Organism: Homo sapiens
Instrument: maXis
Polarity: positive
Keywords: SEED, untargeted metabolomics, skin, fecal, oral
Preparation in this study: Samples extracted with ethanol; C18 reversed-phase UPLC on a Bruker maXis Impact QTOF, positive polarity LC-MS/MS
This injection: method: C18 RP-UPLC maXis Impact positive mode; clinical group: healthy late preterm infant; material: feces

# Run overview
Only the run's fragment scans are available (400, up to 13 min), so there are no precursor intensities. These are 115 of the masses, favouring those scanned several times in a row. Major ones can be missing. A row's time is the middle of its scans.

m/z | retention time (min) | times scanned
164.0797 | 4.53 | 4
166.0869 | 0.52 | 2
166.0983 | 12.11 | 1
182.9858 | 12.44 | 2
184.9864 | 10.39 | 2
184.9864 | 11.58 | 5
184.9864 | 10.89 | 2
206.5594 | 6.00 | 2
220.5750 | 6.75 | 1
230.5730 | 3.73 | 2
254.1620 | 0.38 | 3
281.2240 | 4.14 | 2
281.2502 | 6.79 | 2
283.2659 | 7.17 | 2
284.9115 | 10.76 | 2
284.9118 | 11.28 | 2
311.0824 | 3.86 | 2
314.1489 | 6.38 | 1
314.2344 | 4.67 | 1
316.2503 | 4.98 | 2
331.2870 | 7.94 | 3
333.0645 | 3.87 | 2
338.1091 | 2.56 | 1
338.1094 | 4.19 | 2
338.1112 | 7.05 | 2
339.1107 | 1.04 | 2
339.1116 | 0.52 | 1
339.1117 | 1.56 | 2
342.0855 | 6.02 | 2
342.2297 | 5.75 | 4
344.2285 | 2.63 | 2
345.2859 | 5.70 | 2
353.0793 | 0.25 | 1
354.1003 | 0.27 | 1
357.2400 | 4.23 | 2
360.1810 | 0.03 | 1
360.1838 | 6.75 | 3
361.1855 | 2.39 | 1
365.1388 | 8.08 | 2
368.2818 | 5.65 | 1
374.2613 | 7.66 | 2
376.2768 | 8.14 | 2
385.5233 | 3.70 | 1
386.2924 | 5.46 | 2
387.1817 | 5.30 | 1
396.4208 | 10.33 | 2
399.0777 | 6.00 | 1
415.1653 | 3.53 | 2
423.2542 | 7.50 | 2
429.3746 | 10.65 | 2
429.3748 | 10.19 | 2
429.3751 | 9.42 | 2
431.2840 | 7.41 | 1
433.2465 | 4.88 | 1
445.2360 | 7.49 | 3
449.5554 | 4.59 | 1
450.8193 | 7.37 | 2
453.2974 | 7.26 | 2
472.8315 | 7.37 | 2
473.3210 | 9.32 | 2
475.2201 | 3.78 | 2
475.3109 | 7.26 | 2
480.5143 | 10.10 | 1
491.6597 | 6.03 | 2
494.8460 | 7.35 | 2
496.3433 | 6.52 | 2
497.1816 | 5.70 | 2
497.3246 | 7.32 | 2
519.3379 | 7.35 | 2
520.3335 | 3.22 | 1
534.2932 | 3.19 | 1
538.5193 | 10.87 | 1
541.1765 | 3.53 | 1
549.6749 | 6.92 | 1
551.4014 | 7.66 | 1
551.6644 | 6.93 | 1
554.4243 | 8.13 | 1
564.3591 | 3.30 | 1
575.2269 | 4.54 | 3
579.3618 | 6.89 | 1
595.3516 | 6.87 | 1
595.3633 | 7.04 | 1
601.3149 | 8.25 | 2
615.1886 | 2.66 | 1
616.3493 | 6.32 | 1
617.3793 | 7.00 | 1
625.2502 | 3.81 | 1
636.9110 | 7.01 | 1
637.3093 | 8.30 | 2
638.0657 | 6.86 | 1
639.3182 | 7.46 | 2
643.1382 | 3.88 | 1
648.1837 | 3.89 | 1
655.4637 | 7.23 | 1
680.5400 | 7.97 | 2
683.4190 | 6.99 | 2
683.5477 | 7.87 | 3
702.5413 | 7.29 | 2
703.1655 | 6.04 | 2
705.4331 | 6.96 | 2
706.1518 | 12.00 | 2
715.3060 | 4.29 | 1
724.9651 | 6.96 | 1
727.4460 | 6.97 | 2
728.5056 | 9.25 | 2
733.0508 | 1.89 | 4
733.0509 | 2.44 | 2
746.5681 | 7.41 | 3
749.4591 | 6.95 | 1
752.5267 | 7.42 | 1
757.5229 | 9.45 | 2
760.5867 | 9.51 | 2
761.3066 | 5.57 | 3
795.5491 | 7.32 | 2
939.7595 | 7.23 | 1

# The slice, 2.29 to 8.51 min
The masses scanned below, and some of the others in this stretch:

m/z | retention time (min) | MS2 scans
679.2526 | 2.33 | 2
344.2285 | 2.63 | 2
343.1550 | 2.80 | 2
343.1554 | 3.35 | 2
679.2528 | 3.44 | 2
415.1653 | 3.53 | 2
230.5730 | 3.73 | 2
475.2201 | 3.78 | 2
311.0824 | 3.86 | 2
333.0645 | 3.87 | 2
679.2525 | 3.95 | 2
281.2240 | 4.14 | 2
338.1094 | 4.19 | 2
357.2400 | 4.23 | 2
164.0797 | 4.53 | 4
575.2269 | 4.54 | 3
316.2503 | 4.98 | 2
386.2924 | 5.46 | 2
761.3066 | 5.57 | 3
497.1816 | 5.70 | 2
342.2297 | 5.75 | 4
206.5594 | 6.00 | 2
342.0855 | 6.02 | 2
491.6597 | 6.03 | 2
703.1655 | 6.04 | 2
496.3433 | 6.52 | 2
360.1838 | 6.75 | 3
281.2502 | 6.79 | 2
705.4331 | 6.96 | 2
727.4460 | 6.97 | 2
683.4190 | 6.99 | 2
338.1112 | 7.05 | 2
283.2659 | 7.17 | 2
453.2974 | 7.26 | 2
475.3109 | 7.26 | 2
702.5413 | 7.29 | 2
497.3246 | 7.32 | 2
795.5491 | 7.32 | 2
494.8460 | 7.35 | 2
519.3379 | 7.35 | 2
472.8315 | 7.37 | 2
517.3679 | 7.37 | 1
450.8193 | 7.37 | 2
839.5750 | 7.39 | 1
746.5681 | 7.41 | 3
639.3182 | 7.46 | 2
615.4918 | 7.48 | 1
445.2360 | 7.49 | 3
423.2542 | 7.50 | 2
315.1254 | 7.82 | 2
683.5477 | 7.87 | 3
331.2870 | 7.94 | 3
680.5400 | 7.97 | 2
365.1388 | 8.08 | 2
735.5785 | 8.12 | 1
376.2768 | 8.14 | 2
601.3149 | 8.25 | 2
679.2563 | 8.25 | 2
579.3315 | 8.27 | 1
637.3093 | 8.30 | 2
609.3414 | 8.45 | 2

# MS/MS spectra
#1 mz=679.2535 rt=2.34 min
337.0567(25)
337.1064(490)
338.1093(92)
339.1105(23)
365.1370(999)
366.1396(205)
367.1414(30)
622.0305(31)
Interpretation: Ranked ion formulas (unconfirmed): C40H39O10+, score 0.12. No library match.

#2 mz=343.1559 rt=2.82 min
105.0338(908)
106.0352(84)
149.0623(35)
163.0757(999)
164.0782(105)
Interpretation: Tentatively Di(propylene glycol) dibenzoate, CC(COCC(C)OC(=O)c1ccccc1)OC(=O)c1ccccc1 (C20H22O5, [M+H]+). Confidence 0.61. Likely class: Benzene and substituted derivatives.
Candidates for C20H22O5 [M+H]+, with the chance of each: Di(propylene glycol) dibenzoate, CC(COCC(C)OC(=O)c1ccccc1)OC(=O)c1ccccc1 (61%); 2-(2-benzoyloxypropoxy)propyl benzoate, CC(COC(=O)c1ccccc1)OCC(C)OC(=O)c1ccccc1 (11%); 3-(3-benzoyloxypropoxy)propyl benzoate, O=C(OCCCOCCCOC(=O)c1ccccc1)c1ccccc1 (10%); 2-(1-benzoyloxypropan-2-yloxy)propyl benzoate, CC(COC(=O)c1ccccc1)OC(C)COC(=O)c1ccccc1 (9%); not listed (9%)
Annotated peaks: 105.0338 C7H5O+; 163.0757 C10H11O2+

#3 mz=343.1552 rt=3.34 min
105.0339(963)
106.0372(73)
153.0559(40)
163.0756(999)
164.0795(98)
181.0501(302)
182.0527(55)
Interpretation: Tentatively Di(propylene glycol) dibenzoate, CC(COCC(C)OC(=O)c1ccccc1)OC(=O)c1ccccc1 (C20H22O5, [M+H]+). Confidence 0.60. Likely class: Benzene and substituted derivatives.
Candidates for C20H22O5 [M+H]+, with the chance of each: Di(propylene glycol) dibenzoate, CC(COCC(C)OC(=O)c1ccccc1)OC(=O)c1ccccc1 (60%); 2-(2-benzoyloxypropoxy)propyl benzoate, CC(COC(=O)c1ccccc1)OCC(C)OC(=O)c1ccccc1 (11%); 3-(3-benzoyloxypropoxy)propyl benzoate, O=C(OCCCOCCCOC(=O)c1ccccc1)c1ccccc1 (10%); 2-(1-benzoyloxypropan-2-yloxy)propyl benzoate, CC(COC(=O)c1ccccc1)OC(C)COC(=O)c1ccccc1 (9%); not listed (10%)
Annotated peaks: 105.0339 C7H5O+; 163.0756 C10H11O2+; 181.0501 C9H9O4+

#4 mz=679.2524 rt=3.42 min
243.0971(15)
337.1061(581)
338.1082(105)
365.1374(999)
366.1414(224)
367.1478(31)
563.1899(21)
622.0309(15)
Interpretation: Best ion formula, uncertain: C38H40NaO10+. Another ion of the same compound would help confirm this. Confidence 0.89.

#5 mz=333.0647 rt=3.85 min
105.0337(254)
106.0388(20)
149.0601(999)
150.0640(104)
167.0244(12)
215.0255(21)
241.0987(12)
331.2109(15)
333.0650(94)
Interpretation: Likely Sulfadimethoxine, COc1cc(NS(=O)(=O)c2ccc(N)cc2)nc(OC)n1 (C12H14N4O4S, [M+Na]+). Another ion of the same compound would help confirm this. Confidence 0.74.
Annotated peaks: 105.0337 C7H5O+; 333.0650 precursor

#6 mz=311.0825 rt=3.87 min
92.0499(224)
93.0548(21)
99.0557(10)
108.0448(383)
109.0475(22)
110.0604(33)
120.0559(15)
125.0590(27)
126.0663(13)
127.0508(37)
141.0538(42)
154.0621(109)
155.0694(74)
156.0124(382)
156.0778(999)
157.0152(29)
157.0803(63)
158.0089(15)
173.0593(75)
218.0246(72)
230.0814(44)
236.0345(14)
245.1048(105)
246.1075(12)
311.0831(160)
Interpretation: Comes out with scan 5, and together they fit one molecule, C12H14N4O4S, as [M+Na]+ there and [M+H]+ here. Likely Sulfadimethoxine, COc1cc(NS(=O)(=O)c2ccc(N)cc2)nc(OC)n1 (C12H14N4O4S, [M+H]+). Confidence 0.79.
Candidates for C12H14N4O4S [M+H]+, with the chance of each: Sulfadimethoxine, COc1cc(NS(=O)(=O)c2ccc(N)cc2)nc(OC)n1 (79%); sulphamoprine, COc1cc(OC)nc(NS(=O)(=O)c2ccc(N)cc2)n1 (9%); Sulfadoxine, COc1ncnc(NS(=O)(=O)c2ccc(N)cc2)c1OC (5%); not listed (7%)
Annotated peaks: 92.0499 C6H6N+; 108.0448 C6H6NO+; 154.0621 C6H8N3O2+; 156.0124 C6H6NO2S+; 156.0778 C6H10N3O2+; 218.0246 C6H8N3O4S+ (loss of C6H7N); 245.1048 C12H13N4O2+ (loss of H2O2S); 311.0831 precursor

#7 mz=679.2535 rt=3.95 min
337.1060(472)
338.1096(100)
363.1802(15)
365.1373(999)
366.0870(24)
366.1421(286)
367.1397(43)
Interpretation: Ranked ion formulas (unconfirmed): C40H39O10+, score 0.14. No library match.

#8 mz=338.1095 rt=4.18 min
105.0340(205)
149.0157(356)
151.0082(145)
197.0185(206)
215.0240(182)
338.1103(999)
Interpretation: Best ion formula, uncertain: C18H18NaO5+. What was isolated is the M+1 isotope of that ion.

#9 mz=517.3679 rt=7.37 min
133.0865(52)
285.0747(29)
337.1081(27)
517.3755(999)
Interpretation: Composition C26H54NaO8+; not identified further. Another ion of the same compound would help confirm this.

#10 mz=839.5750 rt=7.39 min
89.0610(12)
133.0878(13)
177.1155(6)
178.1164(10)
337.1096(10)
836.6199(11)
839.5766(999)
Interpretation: Best ion formula, uncertain: C41H84NaO15+. This scan alone may not settle the call.

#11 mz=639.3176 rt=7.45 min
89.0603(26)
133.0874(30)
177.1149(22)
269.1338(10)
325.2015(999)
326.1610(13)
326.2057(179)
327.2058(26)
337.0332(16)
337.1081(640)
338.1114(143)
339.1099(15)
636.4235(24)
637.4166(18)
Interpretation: Ranked ion formulas (unconfirmed): C36H47O10+, score 0.15. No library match.

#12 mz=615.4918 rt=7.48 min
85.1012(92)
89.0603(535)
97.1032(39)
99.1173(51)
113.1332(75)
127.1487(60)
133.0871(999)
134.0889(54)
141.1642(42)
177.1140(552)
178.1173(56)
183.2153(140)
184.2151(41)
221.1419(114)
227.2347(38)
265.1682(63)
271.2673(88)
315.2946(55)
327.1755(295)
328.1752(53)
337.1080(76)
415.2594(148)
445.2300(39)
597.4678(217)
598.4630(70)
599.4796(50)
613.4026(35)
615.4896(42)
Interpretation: Low-mass fragments fit 127.1487 C9H19+, 113.1332 C8H17+, 99.1173 C7H15+, 89.0603 C4H9O2+, 85.1012 C6H13+. Often a marker: 89.0603 (polyethylene glycol unit); isomers are possible. Ranked ion formulas (unconfirmed): C34H67N2O7+, score 0.20. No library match.

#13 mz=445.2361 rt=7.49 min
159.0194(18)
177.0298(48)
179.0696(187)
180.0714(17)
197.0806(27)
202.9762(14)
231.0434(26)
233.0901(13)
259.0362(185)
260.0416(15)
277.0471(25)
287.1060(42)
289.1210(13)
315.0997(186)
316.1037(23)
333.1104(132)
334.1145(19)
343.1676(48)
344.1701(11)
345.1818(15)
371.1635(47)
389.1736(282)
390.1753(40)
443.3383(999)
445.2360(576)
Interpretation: Best ion formula, uncertain: C20H39NaO7P+. This scan alone may not settle the call.

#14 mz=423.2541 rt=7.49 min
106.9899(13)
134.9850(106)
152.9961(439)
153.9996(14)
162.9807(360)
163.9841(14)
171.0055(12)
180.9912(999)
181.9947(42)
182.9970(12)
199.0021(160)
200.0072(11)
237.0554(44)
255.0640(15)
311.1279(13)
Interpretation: Tentatively dibutyl 2-dibutoxyphosphorylbutanedioate, CCCCOC(=O)CC(C(=O)OCCCC)P(=O)(OCCCC)OCCCC (C20H39O7P, [M+H]+). This scan alone may not settle the call. Confidence 0.57.
Candidates for C20H39O7P [M+H]+, with the chance of each: dibutyl 2-dibutoxyphosphorylbutanedioate, CCCCOC(=O)CC(C(=O)OCCCC)P(=O)(OCCCC)OCCCC (57%); not listed (43%)
Annotated peaks: 134.9850 C3H4O4P+; 152.9961 C3H6O5P+; 162.9807 C4H4O5P+; 180.9912 C4H6O6P+; 237.0554 C8H14O6P+

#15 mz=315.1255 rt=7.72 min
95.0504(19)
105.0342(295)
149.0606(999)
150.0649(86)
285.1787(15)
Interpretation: [M+H]+ of C18H18O5; probably Diethylene glycol dibenzoate, O=C(OCCOCCOC(=O)c1ccccc1)c1ccccc1 or a near isomer. Confidence 0.89.
Candidates for C18H18O5 [M+H]+, with the chance of each: Diethylene glycol dibenzoate, O=C(OCCOCCOC(=O)c1ccccc1)c1ccccc1 (45%); not listed (55%)
Annotated peaks: 105.0342 C7H5O+; 149.0606 C9H9O2+

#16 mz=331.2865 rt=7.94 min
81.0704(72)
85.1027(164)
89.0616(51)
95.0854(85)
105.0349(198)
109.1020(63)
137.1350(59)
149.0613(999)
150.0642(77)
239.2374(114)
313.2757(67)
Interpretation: Best ion formula, uncertain: C19H39O4+. This scan alone may not settle the call. Much of the strong signal is not assigned to this ion.

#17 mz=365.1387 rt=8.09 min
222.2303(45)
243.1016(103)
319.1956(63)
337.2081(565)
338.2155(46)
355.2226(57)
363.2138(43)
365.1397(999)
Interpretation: Best ion formula, uncertain: C20H22NaO5+. This scan alone may not settle the call.

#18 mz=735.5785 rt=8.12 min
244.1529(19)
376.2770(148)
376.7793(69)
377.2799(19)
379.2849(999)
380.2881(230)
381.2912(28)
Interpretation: Best ion formula, uncertain: C42H80NaO8+. This scan alone may not settle the call. Confidence 0.77.

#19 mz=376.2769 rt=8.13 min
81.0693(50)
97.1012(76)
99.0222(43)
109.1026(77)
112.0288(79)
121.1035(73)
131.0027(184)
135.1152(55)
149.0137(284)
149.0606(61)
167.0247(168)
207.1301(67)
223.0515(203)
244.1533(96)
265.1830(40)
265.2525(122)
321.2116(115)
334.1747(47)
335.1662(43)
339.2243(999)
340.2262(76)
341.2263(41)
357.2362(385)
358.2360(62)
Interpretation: Low-mass fragments fit 121.1035 C9H13+, 109.1026 C8H13+, 97.1012 C7H13+. No formula scored well. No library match.

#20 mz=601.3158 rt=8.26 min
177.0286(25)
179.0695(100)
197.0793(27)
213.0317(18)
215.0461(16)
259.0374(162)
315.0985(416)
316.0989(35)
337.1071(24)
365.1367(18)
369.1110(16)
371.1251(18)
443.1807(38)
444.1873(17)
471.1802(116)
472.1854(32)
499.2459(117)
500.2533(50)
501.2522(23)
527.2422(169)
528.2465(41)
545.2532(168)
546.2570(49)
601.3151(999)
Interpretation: C28H51NaO10P+; most likely C28H51O10P as [M+Na]+. No structure assigned. Confidence 0.84.
Annotated peaks: 177.0286 C4H11NaO4P+; 197.0793 C8H14NaO4+; 371.1251 C15H25NaO7P+; 443.1807 C19H33NaO8P+; 471.1802 C20H33NaO9P+; 527.2422 C24H41NaO9P+ (loss of C4H10O); 545.2532 C24H43NaO10P+ (loss of C4H8); 601.3151 precursor

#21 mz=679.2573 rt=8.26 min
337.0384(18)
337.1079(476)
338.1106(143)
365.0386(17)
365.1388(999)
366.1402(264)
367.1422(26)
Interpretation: Ranked ion formulas (unconfirmed): C33H43O15+, score 0.33; C28H43N2O17+, score 0.10; C31H44NaO15+, score 0.09. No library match.

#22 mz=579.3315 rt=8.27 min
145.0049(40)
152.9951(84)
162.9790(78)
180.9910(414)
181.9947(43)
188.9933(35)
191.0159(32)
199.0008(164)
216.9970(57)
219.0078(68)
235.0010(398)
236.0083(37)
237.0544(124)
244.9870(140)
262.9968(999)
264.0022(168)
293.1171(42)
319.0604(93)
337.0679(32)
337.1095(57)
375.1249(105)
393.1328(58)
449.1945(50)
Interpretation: Appears at about the same time as scan 20, and together they fit one molecule, C28H51O10P, as [M+Na]+ there and [M+H]+ here. That would make the ion C28H52O10P+.
Candidates for C28H51O10P [M+H]+, with the chance of each: CCCCOC(=O)CC(C(=O)OCCCC)P(=O)(OCCCC)C(CC(=O)OCCCC)C(=O)OCCCC (in silico) (13%); not listed (87%)
Annotated peaks: 145.0049 C5H6O3P+; 152.9951 C3H6O5P+; 162.9790 C4H4O5P+; 180.9910 C4H6O6P+; 199.0008 C4H8O7P+; 235.0010 C7H8O7P+; 244.9870 C8H6O7P+; 337.1095 C13H22O8P+; 393.1328 C16H26O9P+; 449.1945 C20H34O9P+

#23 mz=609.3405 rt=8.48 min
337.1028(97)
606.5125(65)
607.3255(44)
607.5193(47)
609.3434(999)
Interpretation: Best ion formula, uncertain: C34H50NaO8+. This scan alone may not settle the call.

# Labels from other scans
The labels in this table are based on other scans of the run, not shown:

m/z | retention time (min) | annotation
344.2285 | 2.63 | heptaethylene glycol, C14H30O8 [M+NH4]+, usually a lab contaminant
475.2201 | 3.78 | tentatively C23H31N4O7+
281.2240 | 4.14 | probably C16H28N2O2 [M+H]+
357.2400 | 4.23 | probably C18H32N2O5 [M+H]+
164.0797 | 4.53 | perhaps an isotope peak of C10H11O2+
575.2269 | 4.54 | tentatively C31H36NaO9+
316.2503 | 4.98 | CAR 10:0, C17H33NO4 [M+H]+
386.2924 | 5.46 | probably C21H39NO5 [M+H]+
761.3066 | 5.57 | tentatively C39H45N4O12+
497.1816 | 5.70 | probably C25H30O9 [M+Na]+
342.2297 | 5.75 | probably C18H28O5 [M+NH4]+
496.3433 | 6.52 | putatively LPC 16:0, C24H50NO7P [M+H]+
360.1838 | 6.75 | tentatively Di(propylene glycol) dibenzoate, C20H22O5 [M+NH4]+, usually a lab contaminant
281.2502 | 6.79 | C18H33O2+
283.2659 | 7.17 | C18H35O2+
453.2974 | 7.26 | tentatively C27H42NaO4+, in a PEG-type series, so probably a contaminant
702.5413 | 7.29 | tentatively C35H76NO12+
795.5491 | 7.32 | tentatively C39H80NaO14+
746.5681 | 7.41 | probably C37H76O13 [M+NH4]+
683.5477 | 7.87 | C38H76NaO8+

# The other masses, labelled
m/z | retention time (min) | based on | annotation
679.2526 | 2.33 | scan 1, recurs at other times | unlabelled (perhaps background, or a peak's tail)
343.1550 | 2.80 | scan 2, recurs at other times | tentatively Di(propylene glycol) dibenzoate, C20H22O5 [M+H]+, usually a lab contaminant (perhaps background, or a peak's tail)
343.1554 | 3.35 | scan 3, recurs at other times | tentatively Di(propylene glycol) dibenzoate, C20H22O5 [M+H]+, usually a lab contaminant (perhaps background, or a peak's tail)
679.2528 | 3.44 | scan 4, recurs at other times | tentatively C38H40NaO10+ (perhaps background, or a peak's tail)
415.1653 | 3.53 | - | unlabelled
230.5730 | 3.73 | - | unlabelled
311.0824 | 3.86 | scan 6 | likely Sulfadimethoxine, C12H14N4O4S [M+H]+, often an added standard
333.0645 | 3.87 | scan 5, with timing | probably [M+Na]+ of the molecule that gives 311.0824 (likely Sulfadimethoxine), often an added standard
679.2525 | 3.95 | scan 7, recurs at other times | unlabelled (perhaps background, or a peak's tail)
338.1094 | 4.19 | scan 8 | perhaps an isotope peak of C18H18NaO5+
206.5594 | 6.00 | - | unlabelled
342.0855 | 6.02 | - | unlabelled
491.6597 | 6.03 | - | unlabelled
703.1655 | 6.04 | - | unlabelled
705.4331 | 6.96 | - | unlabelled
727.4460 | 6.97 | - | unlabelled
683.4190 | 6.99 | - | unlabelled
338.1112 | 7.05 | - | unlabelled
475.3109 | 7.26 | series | probably an ethoxylated polymer, in a series 44.026 Da apart in neutral mass
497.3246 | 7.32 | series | probably an ethoxylated polymer, in a series 44.026 Da apart in neutral mass
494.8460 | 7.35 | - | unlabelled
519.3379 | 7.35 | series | probably an ethoxylated polymer, in a series 44.026 Da apart in neutral mass
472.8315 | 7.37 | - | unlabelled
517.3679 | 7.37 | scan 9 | probably C26H54NaO8+
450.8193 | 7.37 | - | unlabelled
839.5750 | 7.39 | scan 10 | tentatively C41H84NaO15+
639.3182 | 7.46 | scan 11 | unlabelled
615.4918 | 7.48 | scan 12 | unlabelled
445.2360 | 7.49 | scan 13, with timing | probably [M+Na]+ of the molecule that gives 423.2542 (tentatively dibutyl 2-dibutoxyphosphorylbutanedioate), usually a lab contaminant
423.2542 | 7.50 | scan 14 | tentatively dibutyl 2-dibutoxyphosphorylbutanedioate, C20H39O7P [M+H]+, usually a lab contaminant
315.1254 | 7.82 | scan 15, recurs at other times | likely Diethylene glycol dibenzoate or an isomer, C18H18O5 [M+H]+, usually a lab contaminant (perhaps background, or a peak's tail)
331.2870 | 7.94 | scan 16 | tentatively C19H39O4+ (the spectrum may be mixed)
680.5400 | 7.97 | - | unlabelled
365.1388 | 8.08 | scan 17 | tentatively C20H22NaO5+
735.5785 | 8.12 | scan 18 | tentatively C42H80NaO8+
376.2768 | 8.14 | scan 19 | unlabelled
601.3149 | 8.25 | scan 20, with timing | probably [M+Na]+ of the molecule that gives 579.3315 (C28H51O10P)
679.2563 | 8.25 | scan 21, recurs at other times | unlabelled (perhaps background, or a peak's tail)
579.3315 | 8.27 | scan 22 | probably C28H51O10P [M+H]+
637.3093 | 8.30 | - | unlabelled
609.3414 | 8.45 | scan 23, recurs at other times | tentatively C34H50NaO8+ (perhaps background, or a peak's tail)

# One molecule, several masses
- At 3.86 min, 2 masses probably come from one molecule, likely Sulfadimethoxine (C12H14N4O4S), often an added standard: 311.0824 [M+H]+ and 333.0645 [M+Na]+.
- At 7.50 min, 2 masses probably come from one molecule, tentatively dibutyl 2-dibutoxyphosphorylbutanedioate (C20H39O7P), usually a lab contaminant: 423.2542 [M+H]+ and 445.2360 [M+Na]+.
- At 8.27 min, 2 masses probably come from one molecule, C28H51O10P: 579.3315 [M+H]+ and 601.3149 [M+Na]+.